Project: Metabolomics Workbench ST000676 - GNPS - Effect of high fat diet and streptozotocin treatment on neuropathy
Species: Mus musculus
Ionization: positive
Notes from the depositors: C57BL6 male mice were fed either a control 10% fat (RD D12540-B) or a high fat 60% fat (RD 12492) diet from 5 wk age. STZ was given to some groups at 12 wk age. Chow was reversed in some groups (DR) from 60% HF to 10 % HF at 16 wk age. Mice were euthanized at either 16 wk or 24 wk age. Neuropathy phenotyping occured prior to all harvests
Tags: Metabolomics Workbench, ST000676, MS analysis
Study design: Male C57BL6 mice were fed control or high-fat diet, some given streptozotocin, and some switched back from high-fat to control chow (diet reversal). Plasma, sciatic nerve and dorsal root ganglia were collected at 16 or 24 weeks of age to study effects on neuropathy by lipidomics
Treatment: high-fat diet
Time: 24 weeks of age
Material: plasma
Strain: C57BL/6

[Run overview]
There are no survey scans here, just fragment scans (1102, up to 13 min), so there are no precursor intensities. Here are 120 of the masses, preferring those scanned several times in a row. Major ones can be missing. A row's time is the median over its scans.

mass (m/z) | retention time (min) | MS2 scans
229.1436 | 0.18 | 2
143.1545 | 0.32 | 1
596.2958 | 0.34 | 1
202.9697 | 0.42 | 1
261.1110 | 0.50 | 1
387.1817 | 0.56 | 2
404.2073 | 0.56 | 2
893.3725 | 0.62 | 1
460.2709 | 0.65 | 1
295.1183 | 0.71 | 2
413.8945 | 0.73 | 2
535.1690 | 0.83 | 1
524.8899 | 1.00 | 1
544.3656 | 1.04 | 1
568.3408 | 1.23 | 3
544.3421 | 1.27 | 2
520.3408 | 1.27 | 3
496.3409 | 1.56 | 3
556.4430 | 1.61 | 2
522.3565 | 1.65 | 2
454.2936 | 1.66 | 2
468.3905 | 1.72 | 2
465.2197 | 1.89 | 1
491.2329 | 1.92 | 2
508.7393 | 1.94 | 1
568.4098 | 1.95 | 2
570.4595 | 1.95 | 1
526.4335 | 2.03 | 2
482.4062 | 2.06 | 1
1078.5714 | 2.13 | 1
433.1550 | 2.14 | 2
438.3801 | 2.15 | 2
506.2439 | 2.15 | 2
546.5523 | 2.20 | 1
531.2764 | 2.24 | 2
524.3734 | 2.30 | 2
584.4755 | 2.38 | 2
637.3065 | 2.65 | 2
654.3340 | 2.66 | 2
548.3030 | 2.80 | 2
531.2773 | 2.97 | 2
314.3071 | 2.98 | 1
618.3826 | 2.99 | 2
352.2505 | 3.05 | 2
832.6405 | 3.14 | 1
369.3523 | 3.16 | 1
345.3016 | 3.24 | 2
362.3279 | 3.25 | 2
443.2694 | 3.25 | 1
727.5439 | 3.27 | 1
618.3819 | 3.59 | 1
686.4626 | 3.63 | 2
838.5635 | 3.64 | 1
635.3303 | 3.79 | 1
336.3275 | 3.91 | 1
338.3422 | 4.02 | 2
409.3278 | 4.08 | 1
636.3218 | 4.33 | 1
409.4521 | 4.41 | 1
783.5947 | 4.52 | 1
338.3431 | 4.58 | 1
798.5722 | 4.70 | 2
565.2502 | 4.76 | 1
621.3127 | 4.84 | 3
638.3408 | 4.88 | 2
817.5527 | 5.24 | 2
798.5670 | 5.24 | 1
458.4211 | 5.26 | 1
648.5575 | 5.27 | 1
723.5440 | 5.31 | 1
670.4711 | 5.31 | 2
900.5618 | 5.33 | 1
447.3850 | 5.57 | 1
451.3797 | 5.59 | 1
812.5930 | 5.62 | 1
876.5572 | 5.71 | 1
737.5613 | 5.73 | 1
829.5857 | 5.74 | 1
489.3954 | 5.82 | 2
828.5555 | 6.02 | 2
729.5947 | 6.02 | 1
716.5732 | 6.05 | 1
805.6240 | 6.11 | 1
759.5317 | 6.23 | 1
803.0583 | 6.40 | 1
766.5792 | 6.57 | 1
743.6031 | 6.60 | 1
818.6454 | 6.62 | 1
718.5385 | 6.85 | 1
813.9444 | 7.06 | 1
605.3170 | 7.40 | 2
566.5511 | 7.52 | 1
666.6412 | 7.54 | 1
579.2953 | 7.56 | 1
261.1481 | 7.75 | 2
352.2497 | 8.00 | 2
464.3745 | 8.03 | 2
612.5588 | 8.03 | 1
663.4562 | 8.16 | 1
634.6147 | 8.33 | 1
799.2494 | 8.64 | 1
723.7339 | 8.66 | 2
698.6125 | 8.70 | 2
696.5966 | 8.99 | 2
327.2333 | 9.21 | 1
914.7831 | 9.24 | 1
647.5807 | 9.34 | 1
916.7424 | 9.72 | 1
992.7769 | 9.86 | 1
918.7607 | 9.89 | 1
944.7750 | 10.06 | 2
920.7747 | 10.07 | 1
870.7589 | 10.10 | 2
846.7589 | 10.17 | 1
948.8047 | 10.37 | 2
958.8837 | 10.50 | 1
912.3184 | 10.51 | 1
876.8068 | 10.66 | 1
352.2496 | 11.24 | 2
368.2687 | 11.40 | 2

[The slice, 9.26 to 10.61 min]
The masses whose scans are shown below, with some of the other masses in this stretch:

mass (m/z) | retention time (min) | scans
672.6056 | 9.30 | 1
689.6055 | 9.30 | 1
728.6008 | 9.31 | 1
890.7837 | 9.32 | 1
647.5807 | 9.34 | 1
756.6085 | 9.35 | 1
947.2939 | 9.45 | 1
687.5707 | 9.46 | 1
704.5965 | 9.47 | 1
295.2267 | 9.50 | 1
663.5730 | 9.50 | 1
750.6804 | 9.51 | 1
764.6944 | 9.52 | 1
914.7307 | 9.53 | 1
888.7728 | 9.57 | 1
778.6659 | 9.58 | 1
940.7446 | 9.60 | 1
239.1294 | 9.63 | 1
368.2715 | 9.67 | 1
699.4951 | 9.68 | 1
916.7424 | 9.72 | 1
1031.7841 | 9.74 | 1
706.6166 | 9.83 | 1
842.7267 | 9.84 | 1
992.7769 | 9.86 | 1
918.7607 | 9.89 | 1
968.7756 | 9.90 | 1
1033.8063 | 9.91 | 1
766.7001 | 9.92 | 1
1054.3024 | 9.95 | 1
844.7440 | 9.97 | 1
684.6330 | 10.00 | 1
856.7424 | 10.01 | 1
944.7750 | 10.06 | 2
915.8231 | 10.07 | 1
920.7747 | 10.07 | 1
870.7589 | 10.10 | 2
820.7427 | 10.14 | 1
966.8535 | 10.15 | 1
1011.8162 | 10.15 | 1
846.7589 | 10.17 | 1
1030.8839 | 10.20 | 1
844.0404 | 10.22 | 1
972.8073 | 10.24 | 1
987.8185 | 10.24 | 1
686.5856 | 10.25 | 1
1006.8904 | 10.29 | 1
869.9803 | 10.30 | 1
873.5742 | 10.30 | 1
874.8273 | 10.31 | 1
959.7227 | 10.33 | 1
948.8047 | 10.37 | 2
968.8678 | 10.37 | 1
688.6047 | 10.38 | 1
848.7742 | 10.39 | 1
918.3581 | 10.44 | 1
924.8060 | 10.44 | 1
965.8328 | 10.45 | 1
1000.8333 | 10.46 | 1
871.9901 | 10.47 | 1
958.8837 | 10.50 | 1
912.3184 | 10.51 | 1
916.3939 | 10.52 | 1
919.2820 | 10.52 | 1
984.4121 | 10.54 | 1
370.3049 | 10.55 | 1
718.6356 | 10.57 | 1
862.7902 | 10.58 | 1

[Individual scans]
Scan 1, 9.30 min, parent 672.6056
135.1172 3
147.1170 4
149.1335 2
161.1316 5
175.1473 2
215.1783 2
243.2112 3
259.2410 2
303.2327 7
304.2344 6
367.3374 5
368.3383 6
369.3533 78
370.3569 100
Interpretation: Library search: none. Candidate ion formulas, none certain: C42H78N3O3+ 0.36.

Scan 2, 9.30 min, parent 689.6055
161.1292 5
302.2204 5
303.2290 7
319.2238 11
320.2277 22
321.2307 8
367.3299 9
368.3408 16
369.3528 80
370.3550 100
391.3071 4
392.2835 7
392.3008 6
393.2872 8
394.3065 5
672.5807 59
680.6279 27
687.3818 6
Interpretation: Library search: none. Candidate ion formulas, none certain: C39H81N2O7+ 0.25.

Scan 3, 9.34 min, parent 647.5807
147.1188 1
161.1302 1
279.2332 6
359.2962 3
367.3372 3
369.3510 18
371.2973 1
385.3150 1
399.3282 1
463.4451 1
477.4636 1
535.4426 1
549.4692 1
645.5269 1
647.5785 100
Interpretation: A weak lead: CE 18:3, C45H74O2, [M+H]+.
Peaks: 647.5785: C45H75O2+ precursor | 549.4692: C38H61O2+ (C7H14 lost) | 371.2973: C25H39O2+ | 369.3510: C27H45+ | 367.3372: C27H43+ | 359.2962: C24H39O2+ | 279.2332: C18H31O2+

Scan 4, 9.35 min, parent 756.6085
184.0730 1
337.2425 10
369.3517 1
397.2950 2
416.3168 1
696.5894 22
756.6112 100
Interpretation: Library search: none. Candidate ion formulas, none certain: C47H83NO4P+ 0.09.

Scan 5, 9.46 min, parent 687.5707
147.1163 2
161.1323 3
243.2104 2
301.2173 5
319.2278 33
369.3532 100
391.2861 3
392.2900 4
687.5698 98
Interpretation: Best ion formula, uncertain: C47H75O3+. This ion alone may not settle the call.
Peaks: 687.5698: C47H75O3+ precursor | 369.3532: C27H45+ | 319.2278: C20H31O3+ | 301.2173: C20H29O2+

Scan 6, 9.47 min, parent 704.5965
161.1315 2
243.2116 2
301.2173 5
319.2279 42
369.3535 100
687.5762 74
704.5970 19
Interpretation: Likely the lipid CE 20:5;O (C47H74O3, [M+NH4]+).
Peaks: 704.5970: C47H78NO3+ precursor | 687.5762: C47H75O3+ (NH3 lost) | 369.3535: C27H45+ | 319.2279: C20H31O3+ | 301.2173: C20H29O2+

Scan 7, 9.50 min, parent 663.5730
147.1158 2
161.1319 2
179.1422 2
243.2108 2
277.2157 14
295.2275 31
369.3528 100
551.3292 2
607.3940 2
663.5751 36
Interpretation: Likely formula C45H74O3 ([M+H]+, ion C45H75O3+).
Possible structures for C45H74O3 [M+H]+ (probability): CCCCCc1oc(CCCCCCC(=O)OC2CCC3(C)C(=CCC4C3CCC3(C)C(C(C)CCCC(C)C)CCC43)C2)c(C)c1C 0.14 | not listed 0.86
Peaks: 663.5751: C45H75O3+ precursor | 369.3528: C27H45+ | 295.2275: C18H31O3+ | 277.2157: C18H29O2+

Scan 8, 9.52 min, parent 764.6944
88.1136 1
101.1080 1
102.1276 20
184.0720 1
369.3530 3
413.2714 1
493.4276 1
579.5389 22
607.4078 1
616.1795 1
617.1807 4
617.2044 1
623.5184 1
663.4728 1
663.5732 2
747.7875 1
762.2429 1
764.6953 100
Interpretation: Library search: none. Formula: undetermined. Low-mass fragments fit 102.1276 C6H16N+, 101.1080 C5H13N2+.

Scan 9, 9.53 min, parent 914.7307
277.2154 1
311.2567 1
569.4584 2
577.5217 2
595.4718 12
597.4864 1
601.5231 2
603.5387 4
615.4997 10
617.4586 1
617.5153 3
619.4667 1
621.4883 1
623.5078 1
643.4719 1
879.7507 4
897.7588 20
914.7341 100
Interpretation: triacylglycerol; TG 56:11; C59H92O6; [M+NH4]+.
Peaks: 914.7341: C59H96NO6+ precursor | 643.4719: C43H63O4+ | 621.4883: C41H65O4+ | 617.5153: C39H69O5+ | 615.4997: C39H67O5+ | 597.4864: C39H65O4+ | 595.4718: C39H63O4+ | 569.4584: C37H61O4+ | 311.2567: C19H35O3+ | 277.2154: C18H29O2+

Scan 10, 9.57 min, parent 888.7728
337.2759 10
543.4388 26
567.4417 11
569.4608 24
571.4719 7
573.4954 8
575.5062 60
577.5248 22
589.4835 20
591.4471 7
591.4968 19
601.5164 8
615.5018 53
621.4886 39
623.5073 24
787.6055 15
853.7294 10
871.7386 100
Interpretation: The ion is C55H102NO7+. Likely class: Glycerolipids.
Peaks: 871.7386: C55H99O7+ (NH3 lost) | 853.7294: C55H97O6+ (H2O + NH3 lost) | 615.5018: C39H67O5+ | 601.5164: C39H69O4+ | 591.4968: C37H67O5+ | 589.4835: C37H65O5+ | 575.5062: C37H67O4+ | 571.4719: C37H63O4+ | 543.4388: C35H59O4+

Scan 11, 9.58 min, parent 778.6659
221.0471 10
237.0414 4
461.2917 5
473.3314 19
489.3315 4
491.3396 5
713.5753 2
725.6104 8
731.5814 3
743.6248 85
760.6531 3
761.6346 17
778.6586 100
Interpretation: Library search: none. Formula: undetermined. Mass differences fit NH3 to 761.6346, H2O + NH3 to 743.6248.

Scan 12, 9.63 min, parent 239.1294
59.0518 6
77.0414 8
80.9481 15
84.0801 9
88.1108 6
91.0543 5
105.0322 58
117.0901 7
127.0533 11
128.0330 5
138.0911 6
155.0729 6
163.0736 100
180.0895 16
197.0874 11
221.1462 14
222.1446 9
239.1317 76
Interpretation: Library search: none. Formula: undetermined. Low-mass fragments fit 84.0801 C5H10N+.

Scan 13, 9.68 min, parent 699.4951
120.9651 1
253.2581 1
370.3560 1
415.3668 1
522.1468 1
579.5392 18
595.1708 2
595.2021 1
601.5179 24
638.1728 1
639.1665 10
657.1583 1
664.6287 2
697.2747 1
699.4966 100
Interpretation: Likely formula C37H73O8P ([M+Na]+, ion C37H73NaO8P+).

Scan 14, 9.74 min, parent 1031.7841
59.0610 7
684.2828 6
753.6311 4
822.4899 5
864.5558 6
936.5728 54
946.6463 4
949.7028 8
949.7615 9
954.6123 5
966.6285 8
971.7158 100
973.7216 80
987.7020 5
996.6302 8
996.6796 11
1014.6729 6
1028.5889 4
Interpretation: Best ion formula, uncertain: C67H103N2O6+. This ion alone may not settle the call.
Peaks: 973.7216: C65H97O6+ (C2H6N2 lost) | 59.0610: C2H7N2+

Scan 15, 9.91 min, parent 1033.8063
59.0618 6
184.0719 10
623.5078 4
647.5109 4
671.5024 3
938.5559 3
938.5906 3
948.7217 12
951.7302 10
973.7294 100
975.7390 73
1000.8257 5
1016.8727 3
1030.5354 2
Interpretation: Best ion formula, uncertain: C67H105N2O6+. This ion alone may not settle the call.
Peaks: 975.7390: C65H99O6+ (C2H6N2 lost) | 973.7294: C65H97O6+ (C2H8N2 lost) | 948.7217: C66H94NO3+ | 647.5109: C42H67N2O3+

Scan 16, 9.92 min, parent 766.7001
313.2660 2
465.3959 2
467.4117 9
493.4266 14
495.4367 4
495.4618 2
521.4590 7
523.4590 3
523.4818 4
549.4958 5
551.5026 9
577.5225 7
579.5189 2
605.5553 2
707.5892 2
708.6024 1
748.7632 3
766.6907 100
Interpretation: The ion is C47H92NO6+.
Peaks: 766.6907: C47H92NO6+ precursor | 605.5553: C39H73O4+ | 577.5225: C37H69O4+ | 551.5026: C35H67O4+ | 521.4590: C33H61O4+ | 495.4367: C31H59O4+ | 493.4266: C31H57O4+ | 467.4117: C29H55O4+ | 465.3959: C29H53O4+

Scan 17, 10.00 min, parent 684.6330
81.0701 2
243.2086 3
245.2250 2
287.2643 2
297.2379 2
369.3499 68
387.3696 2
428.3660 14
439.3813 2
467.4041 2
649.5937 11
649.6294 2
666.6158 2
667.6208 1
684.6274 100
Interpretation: Likely formula C45H78O3 ([M+NH4]+, ion C45H82NO3+).
Peaks: 684.6274: C45H82NO3+ precursor | 649.5937: C45H77O2+ (H2O + NH3 lost) | 369.3499: C27H45+

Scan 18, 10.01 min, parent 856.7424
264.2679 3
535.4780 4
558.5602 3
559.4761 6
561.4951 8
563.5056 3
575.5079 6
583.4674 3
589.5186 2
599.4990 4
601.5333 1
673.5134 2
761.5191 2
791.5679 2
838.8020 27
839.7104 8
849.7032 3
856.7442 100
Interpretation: The ion is C54H98NO6+. This scan alone may not settle the call.
Peaks: 856.7442: C54H98NO6+ precursor | 839.7104: C54H95O6+ (NH3 lost) | 599.4990: C39H67O4+ | 589.5186: C38H69O4+ | 583.4674: C38H63O4+ | 575.5079: C37H67O4+ | 563.5056: C36H67O4+ | 559.4761: C36H63O4+ | 558.5602: C38H72NO+ | 264.2679: C18H34N+

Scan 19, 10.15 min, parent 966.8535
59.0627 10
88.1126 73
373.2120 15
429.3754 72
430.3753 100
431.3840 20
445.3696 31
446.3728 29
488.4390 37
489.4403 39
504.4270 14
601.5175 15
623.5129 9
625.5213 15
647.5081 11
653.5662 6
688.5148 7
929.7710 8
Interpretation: Best ion formula, uncertain: C62H112NO6+. This scan alone may not settle the call.
Peaks: 653.5662: C40H77O6+ | 625.5213: C41H69O4+ | 601.5175: C39H69O4+ | 504.4270: C28H58NO6+ | 445.3696: C29H49O3+ | 429.3754: C29H49O2+

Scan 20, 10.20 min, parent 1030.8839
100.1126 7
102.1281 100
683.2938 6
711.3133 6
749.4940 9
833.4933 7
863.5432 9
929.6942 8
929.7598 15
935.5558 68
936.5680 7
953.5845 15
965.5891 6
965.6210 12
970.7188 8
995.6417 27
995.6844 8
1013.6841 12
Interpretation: Best ion formula, uncertain: C67H116NO6+.

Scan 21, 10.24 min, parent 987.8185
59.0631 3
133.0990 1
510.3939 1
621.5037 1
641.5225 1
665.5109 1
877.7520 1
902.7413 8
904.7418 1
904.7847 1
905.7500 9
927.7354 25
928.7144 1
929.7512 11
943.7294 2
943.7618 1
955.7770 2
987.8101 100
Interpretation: A weak lead: PS O-50:2, C56H108NO9P, [M+NH4]+. This scan alone may not settle the call.
Peaks: 987.8101: C56H112N2O9P+ precursor | 929.7512: C54H106O9P+ (C2H6N2 lost) | 927.7354: C54H104O9P+ (C2H8N2 lost) | 902.7413: C55H101NO6P+

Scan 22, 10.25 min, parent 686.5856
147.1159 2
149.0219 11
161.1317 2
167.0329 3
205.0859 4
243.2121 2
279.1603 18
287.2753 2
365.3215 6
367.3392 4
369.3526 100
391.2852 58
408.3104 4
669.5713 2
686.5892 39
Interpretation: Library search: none. Candidate ion formulas, none certain: C42H76N3O4+ 0.11.

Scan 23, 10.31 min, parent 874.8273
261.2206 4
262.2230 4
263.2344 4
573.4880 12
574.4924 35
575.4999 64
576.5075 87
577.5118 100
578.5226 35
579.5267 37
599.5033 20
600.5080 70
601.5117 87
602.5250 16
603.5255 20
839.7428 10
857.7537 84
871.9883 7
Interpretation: Best ion formula, uncertain: C56H108NO5+.

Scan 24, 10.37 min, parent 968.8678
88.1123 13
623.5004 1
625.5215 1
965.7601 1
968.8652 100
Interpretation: Best ion formula, uncertain: C62H114NO6+. This scan alone may not settle the call.
Peaks: 968.8652: C62H114NO6+ precursor | 625.5215: C41H69O4+

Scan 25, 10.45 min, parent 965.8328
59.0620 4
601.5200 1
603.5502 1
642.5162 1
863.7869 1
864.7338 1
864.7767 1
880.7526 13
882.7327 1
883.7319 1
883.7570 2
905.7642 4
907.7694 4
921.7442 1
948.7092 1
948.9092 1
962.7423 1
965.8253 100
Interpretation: The ion is C61H109N2O6+. This ion alone may not settle the call.
Peaks: 965.8253: C61H109N2O6+ precursor | 907.7694: C59H103O6+ (C2H6N2 lost) | 880.7526: C60H98NO3+ | 864.7767: C57H102NO4+

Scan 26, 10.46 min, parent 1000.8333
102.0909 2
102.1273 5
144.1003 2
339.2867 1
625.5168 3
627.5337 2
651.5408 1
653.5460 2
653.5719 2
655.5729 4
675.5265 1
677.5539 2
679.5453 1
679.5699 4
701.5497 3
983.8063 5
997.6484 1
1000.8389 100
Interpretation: Best ion formula, uncertain: C65H110NO6+. This scan alone may not settle the call.
Peaks: 1000.8389: C65H110NO6+ precursor | 983.8063: C65H107O6+ (NH3 lost) | 701.5497: C47H73O4+ | 679.5699: C45H75O4+ | 677.5539: C45H73O4+ | 653.5719: C40H77O6+ | 653.5460: C43H73O4+ | 627.5337: C41H71O4+ | 625.5168: C41H69O4+ | 339.2867: C21H39O3+

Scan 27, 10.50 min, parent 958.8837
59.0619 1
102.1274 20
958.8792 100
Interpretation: Best ion formula, uncertain: C61H116NO6+.

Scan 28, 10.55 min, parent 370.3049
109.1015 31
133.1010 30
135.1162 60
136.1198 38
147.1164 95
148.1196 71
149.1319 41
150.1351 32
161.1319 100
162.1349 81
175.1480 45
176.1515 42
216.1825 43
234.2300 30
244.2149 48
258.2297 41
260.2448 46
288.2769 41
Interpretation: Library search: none. Formula: undetermined. Low-mass fragments fit 133.1010 C10H13+, 109.1015 C8H13+.

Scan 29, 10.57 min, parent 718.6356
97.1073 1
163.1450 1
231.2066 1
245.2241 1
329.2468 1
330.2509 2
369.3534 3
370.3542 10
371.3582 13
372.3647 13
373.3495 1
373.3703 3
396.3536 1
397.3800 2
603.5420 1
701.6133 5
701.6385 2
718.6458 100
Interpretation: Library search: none. Formula: undetermined.

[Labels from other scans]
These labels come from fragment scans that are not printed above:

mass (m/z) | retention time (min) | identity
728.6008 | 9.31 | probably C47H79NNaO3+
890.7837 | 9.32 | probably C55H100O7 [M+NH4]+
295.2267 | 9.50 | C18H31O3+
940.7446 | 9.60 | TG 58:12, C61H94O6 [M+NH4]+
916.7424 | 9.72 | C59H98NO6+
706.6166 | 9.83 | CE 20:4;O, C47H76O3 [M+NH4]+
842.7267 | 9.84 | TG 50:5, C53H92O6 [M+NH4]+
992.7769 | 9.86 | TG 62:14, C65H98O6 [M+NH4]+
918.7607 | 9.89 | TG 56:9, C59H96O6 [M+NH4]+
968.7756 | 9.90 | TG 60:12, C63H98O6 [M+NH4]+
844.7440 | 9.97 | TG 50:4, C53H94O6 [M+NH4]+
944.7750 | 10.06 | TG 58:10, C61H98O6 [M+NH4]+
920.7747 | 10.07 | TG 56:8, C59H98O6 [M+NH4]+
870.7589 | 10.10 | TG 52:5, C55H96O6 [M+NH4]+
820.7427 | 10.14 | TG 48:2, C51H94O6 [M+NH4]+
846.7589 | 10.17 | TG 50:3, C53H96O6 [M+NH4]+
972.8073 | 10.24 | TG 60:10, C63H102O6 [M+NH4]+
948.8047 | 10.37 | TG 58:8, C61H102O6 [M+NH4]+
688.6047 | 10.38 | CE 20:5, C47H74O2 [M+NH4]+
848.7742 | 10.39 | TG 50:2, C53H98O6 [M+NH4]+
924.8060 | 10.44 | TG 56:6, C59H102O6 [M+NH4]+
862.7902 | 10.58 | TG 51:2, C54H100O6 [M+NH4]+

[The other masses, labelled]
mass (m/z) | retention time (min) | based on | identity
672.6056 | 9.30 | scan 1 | unlabelled
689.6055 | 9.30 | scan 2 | unlabelled
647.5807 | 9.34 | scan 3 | tentatively CE 18:3, C45H74O2 [M+H]+
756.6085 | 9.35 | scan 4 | unlabelled
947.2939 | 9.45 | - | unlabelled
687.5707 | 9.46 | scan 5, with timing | probably [M+H]+ of the molecule that gives 704.5965 (likely CE 20:5;O)
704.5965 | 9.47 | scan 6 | likely CE 20:5;O, C47H74O3 [M+NH4]+
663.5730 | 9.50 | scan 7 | probably C45H74O3 [M+H]+
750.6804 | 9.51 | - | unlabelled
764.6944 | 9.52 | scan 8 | unlabelled
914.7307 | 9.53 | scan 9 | TG 56:11, C59H92O6 [M+NH4]+
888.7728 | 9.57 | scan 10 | C55H102NO7+
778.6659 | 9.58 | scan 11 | unlabelled
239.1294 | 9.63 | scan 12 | unlabelled
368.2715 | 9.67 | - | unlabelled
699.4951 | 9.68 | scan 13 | probably C37H73O8P [M+Na]+
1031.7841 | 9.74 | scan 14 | tentatively C67H103N2O6+
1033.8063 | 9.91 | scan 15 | tentatively C67H105N2O6+
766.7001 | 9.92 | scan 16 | C47H92NO6+
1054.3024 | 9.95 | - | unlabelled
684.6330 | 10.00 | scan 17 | probably C45H78O3 [M+NH4]+
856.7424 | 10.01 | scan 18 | probably C54H98NO6+
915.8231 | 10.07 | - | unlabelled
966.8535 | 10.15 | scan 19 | tentatively C62H112NO6+
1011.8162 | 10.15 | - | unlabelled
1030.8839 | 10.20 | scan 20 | tentatively C67H116NO6+
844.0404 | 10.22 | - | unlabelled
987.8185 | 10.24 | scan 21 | tentatively PS O-50:2, C56H108NO9P [M+NH4]+
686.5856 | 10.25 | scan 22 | unlabelled
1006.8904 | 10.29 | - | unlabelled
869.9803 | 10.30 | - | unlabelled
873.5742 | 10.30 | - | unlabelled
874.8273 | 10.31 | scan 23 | tentatively C56H108NO5+
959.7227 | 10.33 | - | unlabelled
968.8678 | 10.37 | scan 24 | tentatively C62H114NO6+
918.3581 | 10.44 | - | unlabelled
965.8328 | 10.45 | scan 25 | probably C61H109N2O6+
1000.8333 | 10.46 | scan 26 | tentatively C65H110NO6+
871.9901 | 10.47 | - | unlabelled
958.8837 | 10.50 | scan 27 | tentatively C61H116NO6+
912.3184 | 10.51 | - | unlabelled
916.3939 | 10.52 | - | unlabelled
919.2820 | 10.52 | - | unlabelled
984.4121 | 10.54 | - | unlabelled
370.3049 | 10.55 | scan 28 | unlabelled
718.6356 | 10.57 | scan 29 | unlabelled

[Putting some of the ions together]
- At 9.47 min, 2 masses probably come from one molecule, likely CE 20:5;O (C47H74O3): 704.5965 [M+NH4]+ and 687.5707 [M+H]+.